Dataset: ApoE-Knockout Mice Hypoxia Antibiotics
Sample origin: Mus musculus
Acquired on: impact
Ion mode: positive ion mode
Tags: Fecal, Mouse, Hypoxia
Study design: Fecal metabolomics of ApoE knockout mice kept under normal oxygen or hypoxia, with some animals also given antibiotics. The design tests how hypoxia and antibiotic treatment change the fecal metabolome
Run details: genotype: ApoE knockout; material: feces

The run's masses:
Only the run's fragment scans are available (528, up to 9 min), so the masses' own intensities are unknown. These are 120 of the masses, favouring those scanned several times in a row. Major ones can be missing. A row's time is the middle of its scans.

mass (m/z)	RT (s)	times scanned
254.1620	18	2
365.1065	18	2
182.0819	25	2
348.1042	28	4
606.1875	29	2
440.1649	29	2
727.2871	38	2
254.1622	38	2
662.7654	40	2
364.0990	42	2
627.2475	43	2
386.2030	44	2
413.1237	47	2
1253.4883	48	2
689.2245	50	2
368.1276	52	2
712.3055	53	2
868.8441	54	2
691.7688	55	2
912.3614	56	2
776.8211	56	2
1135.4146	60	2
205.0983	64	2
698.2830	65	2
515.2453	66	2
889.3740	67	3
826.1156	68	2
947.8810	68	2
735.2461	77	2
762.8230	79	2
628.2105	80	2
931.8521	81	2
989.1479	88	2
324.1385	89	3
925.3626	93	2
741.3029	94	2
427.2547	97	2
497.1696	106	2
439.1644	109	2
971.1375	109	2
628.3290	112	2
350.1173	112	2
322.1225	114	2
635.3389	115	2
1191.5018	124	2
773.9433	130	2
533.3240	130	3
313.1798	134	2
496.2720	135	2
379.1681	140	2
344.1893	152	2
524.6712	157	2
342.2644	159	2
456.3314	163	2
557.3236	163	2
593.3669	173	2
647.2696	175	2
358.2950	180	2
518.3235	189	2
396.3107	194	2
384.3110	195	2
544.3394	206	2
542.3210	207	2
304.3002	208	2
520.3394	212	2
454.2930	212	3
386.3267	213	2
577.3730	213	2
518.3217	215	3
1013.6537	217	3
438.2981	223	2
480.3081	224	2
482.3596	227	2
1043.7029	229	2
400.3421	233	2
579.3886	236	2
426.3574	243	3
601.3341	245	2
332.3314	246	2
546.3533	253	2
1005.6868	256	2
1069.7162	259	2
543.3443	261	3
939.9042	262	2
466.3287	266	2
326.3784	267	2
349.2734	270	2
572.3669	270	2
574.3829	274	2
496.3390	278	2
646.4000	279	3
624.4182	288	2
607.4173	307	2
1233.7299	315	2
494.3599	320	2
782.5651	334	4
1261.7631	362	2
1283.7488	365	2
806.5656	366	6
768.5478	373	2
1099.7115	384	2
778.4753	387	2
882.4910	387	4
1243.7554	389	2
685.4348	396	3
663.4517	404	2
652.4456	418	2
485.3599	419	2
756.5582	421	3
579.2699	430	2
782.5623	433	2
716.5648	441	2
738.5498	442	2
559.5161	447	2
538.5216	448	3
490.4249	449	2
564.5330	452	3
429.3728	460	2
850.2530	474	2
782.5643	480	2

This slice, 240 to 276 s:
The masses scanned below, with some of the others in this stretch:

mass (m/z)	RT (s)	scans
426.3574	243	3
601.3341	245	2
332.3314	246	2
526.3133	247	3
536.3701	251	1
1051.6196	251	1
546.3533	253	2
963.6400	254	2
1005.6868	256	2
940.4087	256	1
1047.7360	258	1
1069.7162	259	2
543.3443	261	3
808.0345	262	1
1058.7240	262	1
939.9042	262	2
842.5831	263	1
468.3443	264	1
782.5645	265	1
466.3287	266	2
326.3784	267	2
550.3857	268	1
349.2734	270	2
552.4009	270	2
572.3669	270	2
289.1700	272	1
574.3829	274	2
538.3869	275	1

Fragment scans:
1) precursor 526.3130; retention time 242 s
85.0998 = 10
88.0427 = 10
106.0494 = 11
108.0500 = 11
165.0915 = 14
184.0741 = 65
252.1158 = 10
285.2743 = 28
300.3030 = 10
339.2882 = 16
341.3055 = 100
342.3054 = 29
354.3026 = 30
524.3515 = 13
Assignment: A weak lead: LPS 18:0, C24H48NO9P, [M+H]+. (p = 0.66).
Assigned peaks: 354.3026 C21H40NO3+ (loss of C3H9O6P) | 341.3055 C21H41O3+ (loss of C3H8NO6P) | 339.2882 C21H39O3+ (loss of C3H10NO6P) | 184.0741 C5H15NO4P+ | 165.0915 C10H13O2+ | 106.0494 C3H8NO3+

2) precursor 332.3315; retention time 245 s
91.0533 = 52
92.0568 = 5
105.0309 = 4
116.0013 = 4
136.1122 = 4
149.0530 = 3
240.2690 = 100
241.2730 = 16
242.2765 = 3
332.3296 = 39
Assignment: The ion is C23H42N+. (p = 0.97). Class: Benzene and substituted derivatives. This scan alone may not settle the call.
Assigned peaks: 332.3296 C23H42N+ (precursor) | 240.2690 C16H34N+ (loss of C7H8) | 136.1122 C9H14N+ (loss of C14H28) | 91.0533 C7H7+

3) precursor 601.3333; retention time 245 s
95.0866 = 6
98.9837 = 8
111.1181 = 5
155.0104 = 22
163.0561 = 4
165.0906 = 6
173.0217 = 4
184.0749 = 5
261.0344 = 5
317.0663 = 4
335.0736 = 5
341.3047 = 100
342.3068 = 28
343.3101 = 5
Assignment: Probably LPI 18:0, C27H53O12P, as [M+H]+. (p = 0.75).
Assigned peaks: 341.3047 C21H41O3+ | 335.0736 C9H20O11P+ | 173.0217 C3H10O6P+ | 165.0906 C10H13O2+ | 155.0104 C3H8O5P+ | 111.1181 C8H15+ | 98.9837 H4O4P+ | 95.0866 C7H11+

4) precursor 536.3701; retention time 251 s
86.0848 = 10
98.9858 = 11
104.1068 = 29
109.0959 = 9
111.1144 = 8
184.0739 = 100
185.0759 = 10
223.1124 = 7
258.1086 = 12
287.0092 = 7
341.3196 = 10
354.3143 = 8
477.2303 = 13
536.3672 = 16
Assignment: C27H55NO7P+; most likely C27H54NO7P as [M+H]+. No structure assigned. (p = 0.95). Class: Glycerophospholipids.
Assigned peaks: 536.3672 C27H55NO7P+ (precursor) | 354.3143 C25H40N+ | 341.3196 C25H41+ | 258.1086 C8H21NO6P+ | 223.1124 C16H15O+ | 184.0739 C5H15NO4P+ | 104.1068 C5H14NO+ | 98.9858 H4O4P+

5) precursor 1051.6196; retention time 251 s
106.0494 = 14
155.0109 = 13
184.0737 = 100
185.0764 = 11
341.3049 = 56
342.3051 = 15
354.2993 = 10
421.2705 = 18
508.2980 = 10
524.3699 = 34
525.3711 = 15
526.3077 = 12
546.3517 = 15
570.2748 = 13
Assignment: Elutes with scan 1, and the two masses fit one molecule, C24H48NO9P, as [M+H]+ there and [2M+H]+ here. A weak lead: LPS 18:0, C24H48NO9P, [2M+H]+. This ion alone may not settle the call. (p = 0.51).
Assigned peaks: 354.2993 C21H40NO3+ | 341.3049 C21H41O3+ | 184.0737 C5H15NO4P+ | 155.0109 C3H8O5P+ | 106.0494 C3H8NO3+

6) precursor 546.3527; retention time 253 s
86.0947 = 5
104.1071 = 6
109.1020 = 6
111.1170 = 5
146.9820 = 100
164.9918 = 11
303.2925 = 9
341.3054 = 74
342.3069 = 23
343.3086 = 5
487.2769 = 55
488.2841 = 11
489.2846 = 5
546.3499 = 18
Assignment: Probably LPC 18:0, C26H54NO7P, as [M+Na]+. (p = 0.73).
Assigned peaks: 546.3499 C26H54NNaO7P+ (precursor) | 487.2769 C23H45NaO7P+ (loss of C3H9N) | 341.3054 C21H41O3+ | 303.2925 C18H39O3+ | 164.9918 C2H7NaO5P+ | 146.9820 C2H5NaO4P+ | 111.1170 C8H15+ | 109.1020 C8H13+ | 104.1071 C5H14NO+

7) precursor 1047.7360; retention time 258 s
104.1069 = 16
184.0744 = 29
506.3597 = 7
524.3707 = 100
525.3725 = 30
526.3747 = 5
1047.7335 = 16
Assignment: The ion is C52H109N2O14P2+. Much of the strong signal is not assigned to this ion.

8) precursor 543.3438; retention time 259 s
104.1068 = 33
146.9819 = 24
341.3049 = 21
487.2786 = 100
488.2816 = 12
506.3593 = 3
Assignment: A weak lead: LPS 18:0, C24H48NO9P, [M+NH4]+. This ion alone may not settle the call. (p = 0.57).
Assigned peaks: 487.2786 C20H44N2O9P+ (loss of C4H8) | 341.3049 C21H41O3+ | 104.1068 C5H14NO+

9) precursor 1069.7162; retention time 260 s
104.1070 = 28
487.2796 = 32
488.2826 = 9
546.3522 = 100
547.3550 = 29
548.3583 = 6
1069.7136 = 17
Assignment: The ion is C52H108N2NaO14P2+. Much of the strong signal is not assigned to this ion.

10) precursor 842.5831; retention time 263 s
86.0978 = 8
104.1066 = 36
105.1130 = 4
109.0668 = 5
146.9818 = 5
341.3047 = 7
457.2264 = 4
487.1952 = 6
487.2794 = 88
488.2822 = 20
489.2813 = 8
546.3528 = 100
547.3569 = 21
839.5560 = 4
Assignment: Ion formula probably C46H85NO10P+. This scan alone may not settle the call. (p = 0.77).
Assigned peaks: 341.3047 C21H41O3+ | 104.1066 C5H14NO+ | 86.0978 C5H12N+

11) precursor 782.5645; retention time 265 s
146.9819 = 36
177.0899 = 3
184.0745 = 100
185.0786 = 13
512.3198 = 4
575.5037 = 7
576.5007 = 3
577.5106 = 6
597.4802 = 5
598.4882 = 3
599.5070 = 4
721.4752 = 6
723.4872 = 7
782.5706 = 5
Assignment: Ion formula probably C44H81NO8P+. (p = 0.70). Class: Glycerophospholipids.
Assigned peaks: 782.5706 C44H81NO8P+ (precursor) | 575.5037 C37H67O4+

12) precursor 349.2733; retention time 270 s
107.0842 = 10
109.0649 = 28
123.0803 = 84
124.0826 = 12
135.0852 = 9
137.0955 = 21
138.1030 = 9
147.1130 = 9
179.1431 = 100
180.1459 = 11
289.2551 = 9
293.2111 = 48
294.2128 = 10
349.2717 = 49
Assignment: C22H37O3+; most likely C22H36O3 as [M+H]+. No structure assigned. (p = 0.80).
Assigned peaks: 349.2717 C22H37O3+ (precursor) | 293.2111 C18H29O3+ (loss of C4H8) | 289.2551 C20H33O+ (loss of C2H4O2) | 179.1431 C12H19O+ (loss of C10H18O2) | 137.0955 C9H13O+ | 123.0803 C8H11O+ | 109.0649 C7H9O+ | 107.0842 C8H11+

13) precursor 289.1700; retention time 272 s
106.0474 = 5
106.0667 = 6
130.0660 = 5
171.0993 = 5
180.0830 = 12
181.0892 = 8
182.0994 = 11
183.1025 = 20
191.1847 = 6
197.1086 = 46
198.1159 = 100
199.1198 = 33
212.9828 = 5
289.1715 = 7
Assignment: [M+H]+ of C20H20N2; best candidate, uncertain: DTPD, Cc1ccccc1Nc1ccc(Nc2ccccc2C)cc1. (p = 0.66).
Candidates for C20H20N2 [M+H]+, with the chance of each: 0.66 DTPD, Cc1ccccc1Nc1ccc(Nc2ccccc2C)cc1 | 0.08 1-N,4-N-bis(4-methylphenyl)benzene-1,4-diamine, Cc1ccc(Nc2ccc(Nc3ccc(C)cc3)cc2)cc1 | 0.03 1-N,4-N-bis(3-methylphenyl)benzene-1,4-diamine, Cc1cccc(Nc2ccc(Nc3cccc(C)c3)cc2)c1 | 0.23 something else
Assigned peaks: 289.1715 C20H21N2+ (precursor) | 197.1086 C13H13N2+ (loss of C7H8) | 130.0660 C9H8N+ (loss of C11H13N) | 106.0667 C7H8N+ (loss of C13H13N)

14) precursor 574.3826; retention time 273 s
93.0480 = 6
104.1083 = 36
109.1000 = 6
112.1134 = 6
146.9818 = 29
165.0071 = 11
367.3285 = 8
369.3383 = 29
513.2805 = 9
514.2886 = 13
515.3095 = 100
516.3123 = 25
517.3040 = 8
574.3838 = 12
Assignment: C28H58NNaO7P+; most likely C28H58NO7P as [M+Na]+. No structure assigned. (p = 0.90).
Assigned peaks: 574.3838 C28H58NNaO7P+ (precursor) | 515.3095 C25H49NaO7P+ (loss of C3H9N) | 369.3383 C23H45O3+ | 146.9818 C2H5NaO4P+ | 112.1134 C7H14N+ | 104.1083 C5H14NO+

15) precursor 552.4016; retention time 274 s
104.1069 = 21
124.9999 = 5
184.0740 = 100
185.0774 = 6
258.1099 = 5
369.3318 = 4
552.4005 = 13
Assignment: Comes out with scan 14, and the two masses fit one molecule, C28H58NO7P, as [M+Na]+ there and [M+H]+ here. Lipid: LPC 20:0 (C28H58NO7P, [M+H]+). Branching and the place of the chain on the backbone are not determined.
Assigned peaks: 552.4005 C28H59NO7P+ (precursor) | 258.1099 C8H21NO6P+ | 184.0740 C5H15NO4P+ | 124.9999 C2H6O4P+ | 104.1069 C5H14NO+

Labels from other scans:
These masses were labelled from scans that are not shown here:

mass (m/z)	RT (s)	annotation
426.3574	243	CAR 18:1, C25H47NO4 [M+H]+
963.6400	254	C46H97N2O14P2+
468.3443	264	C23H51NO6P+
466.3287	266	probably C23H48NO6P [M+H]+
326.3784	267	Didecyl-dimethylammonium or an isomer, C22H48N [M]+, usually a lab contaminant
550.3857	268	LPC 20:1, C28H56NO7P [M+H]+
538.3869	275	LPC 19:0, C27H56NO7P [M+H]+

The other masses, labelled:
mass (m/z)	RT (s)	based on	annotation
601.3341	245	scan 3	likely LPI 18:0, C27H53O12P [M+H]+
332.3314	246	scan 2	probably C23H42N+
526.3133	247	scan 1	tentatively LPS 18:0, C24H48NO9P [M+H]+
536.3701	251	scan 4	probably C27H54NO7P [M+H]+
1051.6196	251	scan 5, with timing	probably [2M+H]+ of the molecule that gives 526.3133 (tentatively LPS 18:0)
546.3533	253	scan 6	likely LPC 18:0, C26H54NO7P [M+Na]+
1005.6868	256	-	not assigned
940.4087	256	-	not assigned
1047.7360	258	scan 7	probably C52H109N2O14P2+ (the spectrum may be mixed)
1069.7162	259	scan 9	probably C52H108N2NaO14P2+ (the spectrum may be mixed)
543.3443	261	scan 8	tentatively LPS 18:0, C24H48NO9P [M+NH4]+
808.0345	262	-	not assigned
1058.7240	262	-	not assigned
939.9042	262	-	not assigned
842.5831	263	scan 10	tentatively C46H85NO10P+
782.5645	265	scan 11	tentatively C44H81NO8P+
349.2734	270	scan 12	probably C22H36O3 [M+H]+
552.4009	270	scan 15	LPC 20:0, C28H58NO7P [M+H]+
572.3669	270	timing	probably [M+Na]+ of the molecule that gives 550.3857 (LPC 20:1)
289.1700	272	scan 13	tentatively DTPD, C20H20N2 [M+H]+, usually a lab contaminant
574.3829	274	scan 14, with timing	probably [M+Na]+ of the molecule that gives 552.4009 (LPC 20:0)

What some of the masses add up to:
- At 247 s, 2 masses probably come from one molecule, tentatively LPS 18:0 (C24H48NO9P): 526.3133 [M+H]+ and 1051.6196 [2M+H]+.
- At 268 s, 2 masses probably come from one molecule, LPC 20:1 (C28H56NO7P): 550.3857 [M+H]+ and 572.3669 [M+Na]+.
- At 270 s, 2 masses probably come from one molecule, LPC 20:0 (C28H58NO7P): 552.4009 [M+H]+ and 574.3829 [M+Na]+.